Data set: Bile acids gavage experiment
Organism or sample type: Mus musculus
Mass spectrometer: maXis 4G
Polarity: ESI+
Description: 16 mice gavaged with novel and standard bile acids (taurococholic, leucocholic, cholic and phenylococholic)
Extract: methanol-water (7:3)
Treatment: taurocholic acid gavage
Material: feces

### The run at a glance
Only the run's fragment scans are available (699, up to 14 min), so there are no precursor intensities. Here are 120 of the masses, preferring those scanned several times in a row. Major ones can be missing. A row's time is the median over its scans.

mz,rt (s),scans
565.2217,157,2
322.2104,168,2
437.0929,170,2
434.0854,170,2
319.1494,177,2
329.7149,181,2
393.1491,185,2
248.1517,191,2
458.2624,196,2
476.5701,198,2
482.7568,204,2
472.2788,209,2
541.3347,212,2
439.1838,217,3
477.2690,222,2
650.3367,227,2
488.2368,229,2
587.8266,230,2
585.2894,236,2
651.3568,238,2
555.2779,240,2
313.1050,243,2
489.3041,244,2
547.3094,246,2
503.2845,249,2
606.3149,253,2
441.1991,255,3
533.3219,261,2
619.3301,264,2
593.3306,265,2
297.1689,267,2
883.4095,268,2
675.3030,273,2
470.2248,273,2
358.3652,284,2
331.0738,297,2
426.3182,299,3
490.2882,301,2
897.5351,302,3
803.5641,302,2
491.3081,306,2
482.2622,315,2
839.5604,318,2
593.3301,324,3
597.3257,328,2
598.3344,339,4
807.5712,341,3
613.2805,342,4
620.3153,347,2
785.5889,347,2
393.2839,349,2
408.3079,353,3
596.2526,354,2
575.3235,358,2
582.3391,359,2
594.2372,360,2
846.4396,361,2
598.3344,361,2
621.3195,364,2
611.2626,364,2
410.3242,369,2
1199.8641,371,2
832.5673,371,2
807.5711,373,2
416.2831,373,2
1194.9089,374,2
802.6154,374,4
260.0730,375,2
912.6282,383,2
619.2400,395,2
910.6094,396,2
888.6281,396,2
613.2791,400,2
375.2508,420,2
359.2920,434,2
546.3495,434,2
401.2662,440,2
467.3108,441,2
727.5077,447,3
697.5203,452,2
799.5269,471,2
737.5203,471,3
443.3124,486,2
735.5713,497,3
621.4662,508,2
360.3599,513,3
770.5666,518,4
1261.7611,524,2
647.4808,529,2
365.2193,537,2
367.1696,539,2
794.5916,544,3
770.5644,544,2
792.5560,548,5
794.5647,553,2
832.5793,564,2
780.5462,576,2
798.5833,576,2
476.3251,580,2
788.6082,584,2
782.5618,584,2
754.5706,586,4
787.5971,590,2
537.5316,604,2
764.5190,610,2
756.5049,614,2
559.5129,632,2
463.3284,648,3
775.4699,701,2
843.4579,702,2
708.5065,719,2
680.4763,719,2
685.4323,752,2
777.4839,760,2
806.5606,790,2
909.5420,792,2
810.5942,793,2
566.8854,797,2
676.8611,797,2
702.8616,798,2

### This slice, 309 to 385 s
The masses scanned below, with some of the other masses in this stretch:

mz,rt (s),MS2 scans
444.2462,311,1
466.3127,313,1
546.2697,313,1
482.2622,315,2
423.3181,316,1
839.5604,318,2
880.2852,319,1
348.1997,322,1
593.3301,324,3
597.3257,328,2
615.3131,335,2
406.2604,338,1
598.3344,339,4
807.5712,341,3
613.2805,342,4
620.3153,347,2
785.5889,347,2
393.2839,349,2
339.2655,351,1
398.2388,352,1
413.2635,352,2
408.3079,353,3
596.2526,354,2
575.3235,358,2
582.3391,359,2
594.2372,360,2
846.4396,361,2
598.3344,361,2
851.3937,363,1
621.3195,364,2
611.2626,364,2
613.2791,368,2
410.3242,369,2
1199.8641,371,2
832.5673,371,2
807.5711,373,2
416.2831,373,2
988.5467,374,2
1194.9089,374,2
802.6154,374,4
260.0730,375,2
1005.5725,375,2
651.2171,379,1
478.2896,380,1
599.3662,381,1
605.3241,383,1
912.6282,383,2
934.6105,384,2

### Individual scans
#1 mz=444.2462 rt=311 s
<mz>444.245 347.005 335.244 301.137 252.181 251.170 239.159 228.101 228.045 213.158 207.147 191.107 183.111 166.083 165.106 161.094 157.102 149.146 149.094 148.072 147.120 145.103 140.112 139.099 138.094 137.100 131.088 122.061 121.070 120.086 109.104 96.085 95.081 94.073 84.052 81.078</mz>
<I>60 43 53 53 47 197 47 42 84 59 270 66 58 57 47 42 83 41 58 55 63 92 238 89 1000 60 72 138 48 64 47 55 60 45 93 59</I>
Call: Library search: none. No confident formula. Low-mass fragments fit 157.102 C12H13+, 122.061 C7H8NO+.

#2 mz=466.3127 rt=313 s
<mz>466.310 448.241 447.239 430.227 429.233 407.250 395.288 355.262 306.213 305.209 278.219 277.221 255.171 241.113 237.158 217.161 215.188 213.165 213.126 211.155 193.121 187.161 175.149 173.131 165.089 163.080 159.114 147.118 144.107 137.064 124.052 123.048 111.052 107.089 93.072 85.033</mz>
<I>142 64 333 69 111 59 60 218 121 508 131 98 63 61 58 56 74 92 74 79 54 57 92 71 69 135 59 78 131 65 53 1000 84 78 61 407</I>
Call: Ion formula C26H44NO6+; adduct and structure open. Much of the strong signal is not assigned to this ion.

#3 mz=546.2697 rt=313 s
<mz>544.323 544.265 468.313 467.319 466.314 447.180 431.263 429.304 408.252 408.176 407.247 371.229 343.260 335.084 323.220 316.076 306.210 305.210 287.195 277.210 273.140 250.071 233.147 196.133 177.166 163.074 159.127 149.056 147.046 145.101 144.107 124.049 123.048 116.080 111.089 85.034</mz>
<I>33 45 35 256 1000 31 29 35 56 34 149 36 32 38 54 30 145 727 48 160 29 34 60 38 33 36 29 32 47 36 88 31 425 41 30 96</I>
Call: Likely formula C26H43NO9S ([M+H]+, ion C26H44NO9S+). (p = 0.92).
Candidates for C26H43NO9S [M+H]+, with the chance of each:
  22% C[N+](C)(C)CC(CC(=O)[O-])OC(=O)CCCCCCCCCCCCc1cc(O)cc(OS(=O)(=O)O)c1 (in silico)
  78% something else

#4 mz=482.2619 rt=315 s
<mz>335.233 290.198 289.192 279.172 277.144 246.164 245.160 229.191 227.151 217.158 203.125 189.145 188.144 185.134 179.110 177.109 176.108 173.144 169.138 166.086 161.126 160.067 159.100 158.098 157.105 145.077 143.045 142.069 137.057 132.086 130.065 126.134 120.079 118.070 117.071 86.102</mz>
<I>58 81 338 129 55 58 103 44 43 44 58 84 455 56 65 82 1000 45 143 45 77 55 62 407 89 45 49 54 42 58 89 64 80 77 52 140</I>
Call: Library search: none. No confident formula. Low-mass fragments fit 130.065 C9H8N+, 117.071 C9H9+.

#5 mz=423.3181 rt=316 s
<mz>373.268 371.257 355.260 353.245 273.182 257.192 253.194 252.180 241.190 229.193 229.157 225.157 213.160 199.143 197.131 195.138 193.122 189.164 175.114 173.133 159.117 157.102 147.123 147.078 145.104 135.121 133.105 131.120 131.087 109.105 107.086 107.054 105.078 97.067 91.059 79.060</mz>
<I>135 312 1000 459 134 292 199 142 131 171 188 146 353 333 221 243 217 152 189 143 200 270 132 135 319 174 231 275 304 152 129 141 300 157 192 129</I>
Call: Ion formula probably C24H43N2O4+. (p = 0.65)

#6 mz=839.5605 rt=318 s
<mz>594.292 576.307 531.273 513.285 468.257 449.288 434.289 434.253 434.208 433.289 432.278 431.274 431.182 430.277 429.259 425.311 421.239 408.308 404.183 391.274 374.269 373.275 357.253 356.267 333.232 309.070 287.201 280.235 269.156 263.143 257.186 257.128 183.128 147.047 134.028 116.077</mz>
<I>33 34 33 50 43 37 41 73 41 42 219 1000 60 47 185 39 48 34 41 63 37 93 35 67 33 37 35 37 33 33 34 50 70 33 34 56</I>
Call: Ion formula C48H80NaO10+; adduct and structure open. (p = 1.00) Likely class: Steroids and steroid derivatives.

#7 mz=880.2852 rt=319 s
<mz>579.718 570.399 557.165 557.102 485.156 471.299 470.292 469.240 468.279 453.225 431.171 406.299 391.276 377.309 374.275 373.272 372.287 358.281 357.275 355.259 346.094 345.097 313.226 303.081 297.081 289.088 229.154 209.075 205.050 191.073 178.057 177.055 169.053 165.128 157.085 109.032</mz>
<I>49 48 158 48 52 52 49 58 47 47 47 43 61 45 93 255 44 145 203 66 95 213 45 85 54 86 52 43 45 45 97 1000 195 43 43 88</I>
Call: Ion formula probably C40H50NO21+. (p = 0.57).
Candidates for C40H46O21 [M+NH4]+, with the chance of each:
  15% COc1cc(C=CC(=O)OCC2OC(COC(C)=O)(OC3OC(COC(C)=O)C(OC(C)=O)C(O)C3OC(C)=O)C(OC(=O)C=Cc3ccc(O)c(OC)c3)C2O)ccc1O
  4% COc1cc(C=CC(=O)OCC2OC(COC(C)=O)(OC3OC(COC(C)=O)C(OC(C)=O)C(OC(C)=O)C3O)C(OC(=O)C=Cc3ccc(O)c(OC)c3)C2O)ccc1O
  4% COc1cc(C=CC(=O)OCC2OC(COC(C)=O)(OC3OC(COC(C)=O)C(O)C(OC(C)=O)C3OC(C)=O)C(OC(=O)C=Cc3ccc(O)c(OC)c3)C2O)ccc1O
  77% something else

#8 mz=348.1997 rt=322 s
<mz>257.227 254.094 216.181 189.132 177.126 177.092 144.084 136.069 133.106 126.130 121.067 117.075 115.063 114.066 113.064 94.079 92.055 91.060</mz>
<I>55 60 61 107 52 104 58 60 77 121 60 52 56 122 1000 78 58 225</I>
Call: Ion formula probably C16H30NO7+. Much of the strong signal is not assigned to this ion.

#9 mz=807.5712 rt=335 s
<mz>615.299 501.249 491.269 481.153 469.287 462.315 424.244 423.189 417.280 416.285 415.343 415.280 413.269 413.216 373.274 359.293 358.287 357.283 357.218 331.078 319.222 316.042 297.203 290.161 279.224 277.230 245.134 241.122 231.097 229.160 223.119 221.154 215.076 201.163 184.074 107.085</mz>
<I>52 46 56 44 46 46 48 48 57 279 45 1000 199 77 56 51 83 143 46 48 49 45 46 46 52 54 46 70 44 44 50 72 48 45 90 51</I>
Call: Ion formula C48H80NaO8+; adduct and structure open. (p = 1.00) Likely class: Steroids and steroid derivatives.

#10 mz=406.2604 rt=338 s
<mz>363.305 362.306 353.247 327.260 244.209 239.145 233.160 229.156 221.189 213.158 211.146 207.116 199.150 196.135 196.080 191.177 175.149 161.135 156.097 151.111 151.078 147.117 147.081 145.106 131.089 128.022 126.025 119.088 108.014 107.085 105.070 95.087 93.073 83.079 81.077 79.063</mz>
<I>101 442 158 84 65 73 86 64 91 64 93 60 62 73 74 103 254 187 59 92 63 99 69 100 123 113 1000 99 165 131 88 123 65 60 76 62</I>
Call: Ion formula C20H40NO5S+; adduct and structure open. Much of the strong signal is not assigned to this ion.

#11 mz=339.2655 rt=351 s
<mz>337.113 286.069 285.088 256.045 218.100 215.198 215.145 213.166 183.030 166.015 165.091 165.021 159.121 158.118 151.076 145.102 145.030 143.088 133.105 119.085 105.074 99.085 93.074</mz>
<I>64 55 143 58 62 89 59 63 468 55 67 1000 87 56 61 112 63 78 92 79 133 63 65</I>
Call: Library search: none. No confident formula. Low-mass fragments fit 145.102 C11H13+, 119.085 C9H11+.

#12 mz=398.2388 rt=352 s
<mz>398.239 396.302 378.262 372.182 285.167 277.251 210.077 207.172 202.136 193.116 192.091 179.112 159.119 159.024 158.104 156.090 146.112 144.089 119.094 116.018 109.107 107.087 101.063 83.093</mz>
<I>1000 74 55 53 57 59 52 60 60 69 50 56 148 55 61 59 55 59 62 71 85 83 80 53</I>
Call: Ion formula C21H33N3NaO3+; adduct and structure open. This ion alone may not settle the call.

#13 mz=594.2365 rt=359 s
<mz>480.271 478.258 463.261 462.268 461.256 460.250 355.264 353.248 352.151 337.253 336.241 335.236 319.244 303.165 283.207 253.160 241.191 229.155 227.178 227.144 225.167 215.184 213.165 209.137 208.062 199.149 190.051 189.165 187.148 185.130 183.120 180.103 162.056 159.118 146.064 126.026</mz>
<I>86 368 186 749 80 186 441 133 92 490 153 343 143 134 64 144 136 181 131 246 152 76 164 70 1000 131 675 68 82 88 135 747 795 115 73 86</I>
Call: Ion formula probably C26H44NO10S2+. The call may need more than this one scan. (p = 0.58)

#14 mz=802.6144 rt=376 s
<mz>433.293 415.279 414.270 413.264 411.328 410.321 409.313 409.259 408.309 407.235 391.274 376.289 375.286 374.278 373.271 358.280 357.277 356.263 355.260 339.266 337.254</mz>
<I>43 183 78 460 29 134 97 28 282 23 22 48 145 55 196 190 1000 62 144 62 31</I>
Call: Ion formula C48H84NO8+; adduct and structure open. This ion alone may not settle the call. (p = 0.98)

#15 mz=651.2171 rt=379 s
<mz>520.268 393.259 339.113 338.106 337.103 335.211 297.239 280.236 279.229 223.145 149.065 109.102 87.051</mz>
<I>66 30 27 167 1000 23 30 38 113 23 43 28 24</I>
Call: Ion formula probably C36H36NaO10+. (p = 0.57)

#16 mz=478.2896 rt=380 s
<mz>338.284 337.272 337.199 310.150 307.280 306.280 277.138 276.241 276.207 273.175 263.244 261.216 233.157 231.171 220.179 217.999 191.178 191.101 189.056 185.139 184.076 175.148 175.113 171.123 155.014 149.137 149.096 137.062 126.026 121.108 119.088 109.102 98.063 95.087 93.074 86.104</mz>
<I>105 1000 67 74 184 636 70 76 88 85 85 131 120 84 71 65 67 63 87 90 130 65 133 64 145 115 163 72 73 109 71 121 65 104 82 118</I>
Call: Ion formula C23H45NO7P+; adduct and structure open. (p = 0.97) Likely class: Glycerophospholipids.

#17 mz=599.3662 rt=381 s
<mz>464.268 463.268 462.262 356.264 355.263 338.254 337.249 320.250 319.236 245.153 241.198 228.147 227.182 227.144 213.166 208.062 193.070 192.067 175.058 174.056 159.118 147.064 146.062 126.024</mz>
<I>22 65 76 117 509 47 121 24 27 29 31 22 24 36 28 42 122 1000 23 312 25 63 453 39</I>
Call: Likely formula C34H47NO7 ([M+NH4]+, ion C34H51N2O7+). (p = 0.95). Likely class: Steroids and steroid derivatives.
Candidates for C34H47NO7 [M+NH4]+, with the chance of each:
  15% CC(CCC(=O)O)C1CCC2C3C(O)CC4CC(OC(=O)CC5C(=O)Nc6ccccc65)CCC4(C)C3CC(O)C12C (in silico)
  85% something else

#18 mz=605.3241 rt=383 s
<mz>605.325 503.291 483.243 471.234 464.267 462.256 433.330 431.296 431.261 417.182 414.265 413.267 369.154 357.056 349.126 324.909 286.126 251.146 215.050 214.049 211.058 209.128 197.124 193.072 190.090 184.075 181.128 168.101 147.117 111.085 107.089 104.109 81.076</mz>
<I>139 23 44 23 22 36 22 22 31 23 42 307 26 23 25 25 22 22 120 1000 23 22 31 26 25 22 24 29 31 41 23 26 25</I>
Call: Ion formula probably C34H47NNaO7+. What was isolated is the M+1 isotope of that ion. (p = 0.51)

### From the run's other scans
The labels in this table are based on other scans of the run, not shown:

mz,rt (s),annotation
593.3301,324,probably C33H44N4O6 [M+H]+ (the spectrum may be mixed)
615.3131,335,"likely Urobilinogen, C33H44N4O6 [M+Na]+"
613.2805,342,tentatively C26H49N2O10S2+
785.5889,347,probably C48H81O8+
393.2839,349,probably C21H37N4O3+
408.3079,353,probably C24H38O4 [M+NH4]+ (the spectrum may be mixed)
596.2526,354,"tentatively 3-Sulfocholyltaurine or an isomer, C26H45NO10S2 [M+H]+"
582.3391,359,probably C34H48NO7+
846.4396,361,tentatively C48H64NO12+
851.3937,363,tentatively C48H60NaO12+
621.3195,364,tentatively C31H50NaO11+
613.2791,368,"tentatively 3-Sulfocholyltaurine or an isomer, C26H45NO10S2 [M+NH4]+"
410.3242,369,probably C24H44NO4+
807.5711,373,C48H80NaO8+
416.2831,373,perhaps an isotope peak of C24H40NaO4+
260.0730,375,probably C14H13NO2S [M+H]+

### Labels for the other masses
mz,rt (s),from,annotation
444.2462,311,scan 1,not assigned
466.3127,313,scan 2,probably C26H44NO6+ (the spectrum may be mixed)
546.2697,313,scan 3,probably C26H43NO9S [M+H]+
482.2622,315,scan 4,not assigned
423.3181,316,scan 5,tentatively C24H43N2O4+
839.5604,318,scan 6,C48H80NaO10+
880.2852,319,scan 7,tentatively C40H50NO21+
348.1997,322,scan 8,tentatively C16H30NO7+ (the spectrum may be mixed)
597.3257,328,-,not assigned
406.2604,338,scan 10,probably C20H40NO5S+ (the spectrum may be mixed)
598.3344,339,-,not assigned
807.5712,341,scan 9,C48H80NaO8+
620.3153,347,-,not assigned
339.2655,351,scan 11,not assigned
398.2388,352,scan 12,probably C21H33N3NaO3+
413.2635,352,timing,probably [M+Na]+ of the molecule that gives 408.3079 (C24H38O4)
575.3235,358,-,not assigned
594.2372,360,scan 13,tentatively C26H44NO10S2+
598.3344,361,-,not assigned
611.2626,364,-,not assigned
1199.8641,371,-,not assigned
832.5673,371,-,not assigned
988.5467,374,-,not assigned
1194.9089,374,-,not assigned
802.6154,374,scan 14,probably C48H84NO8+
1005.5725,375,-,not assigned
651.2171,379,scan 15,tentatively C36H36NaO10+
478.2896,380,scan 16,C23H45NO7P+
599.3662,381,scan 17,probably C34H47NO7 [M+NH4]+
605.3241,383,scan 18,perhaps an isotope peak of C34H47NNaO7+
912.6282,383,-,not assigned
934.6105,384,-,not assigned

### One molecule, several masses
- At 353 s, 2 masses probably come from one molecule, C24H38O4: 408.3079 [M+NH4]+ and 413.2635 [M+Na]+.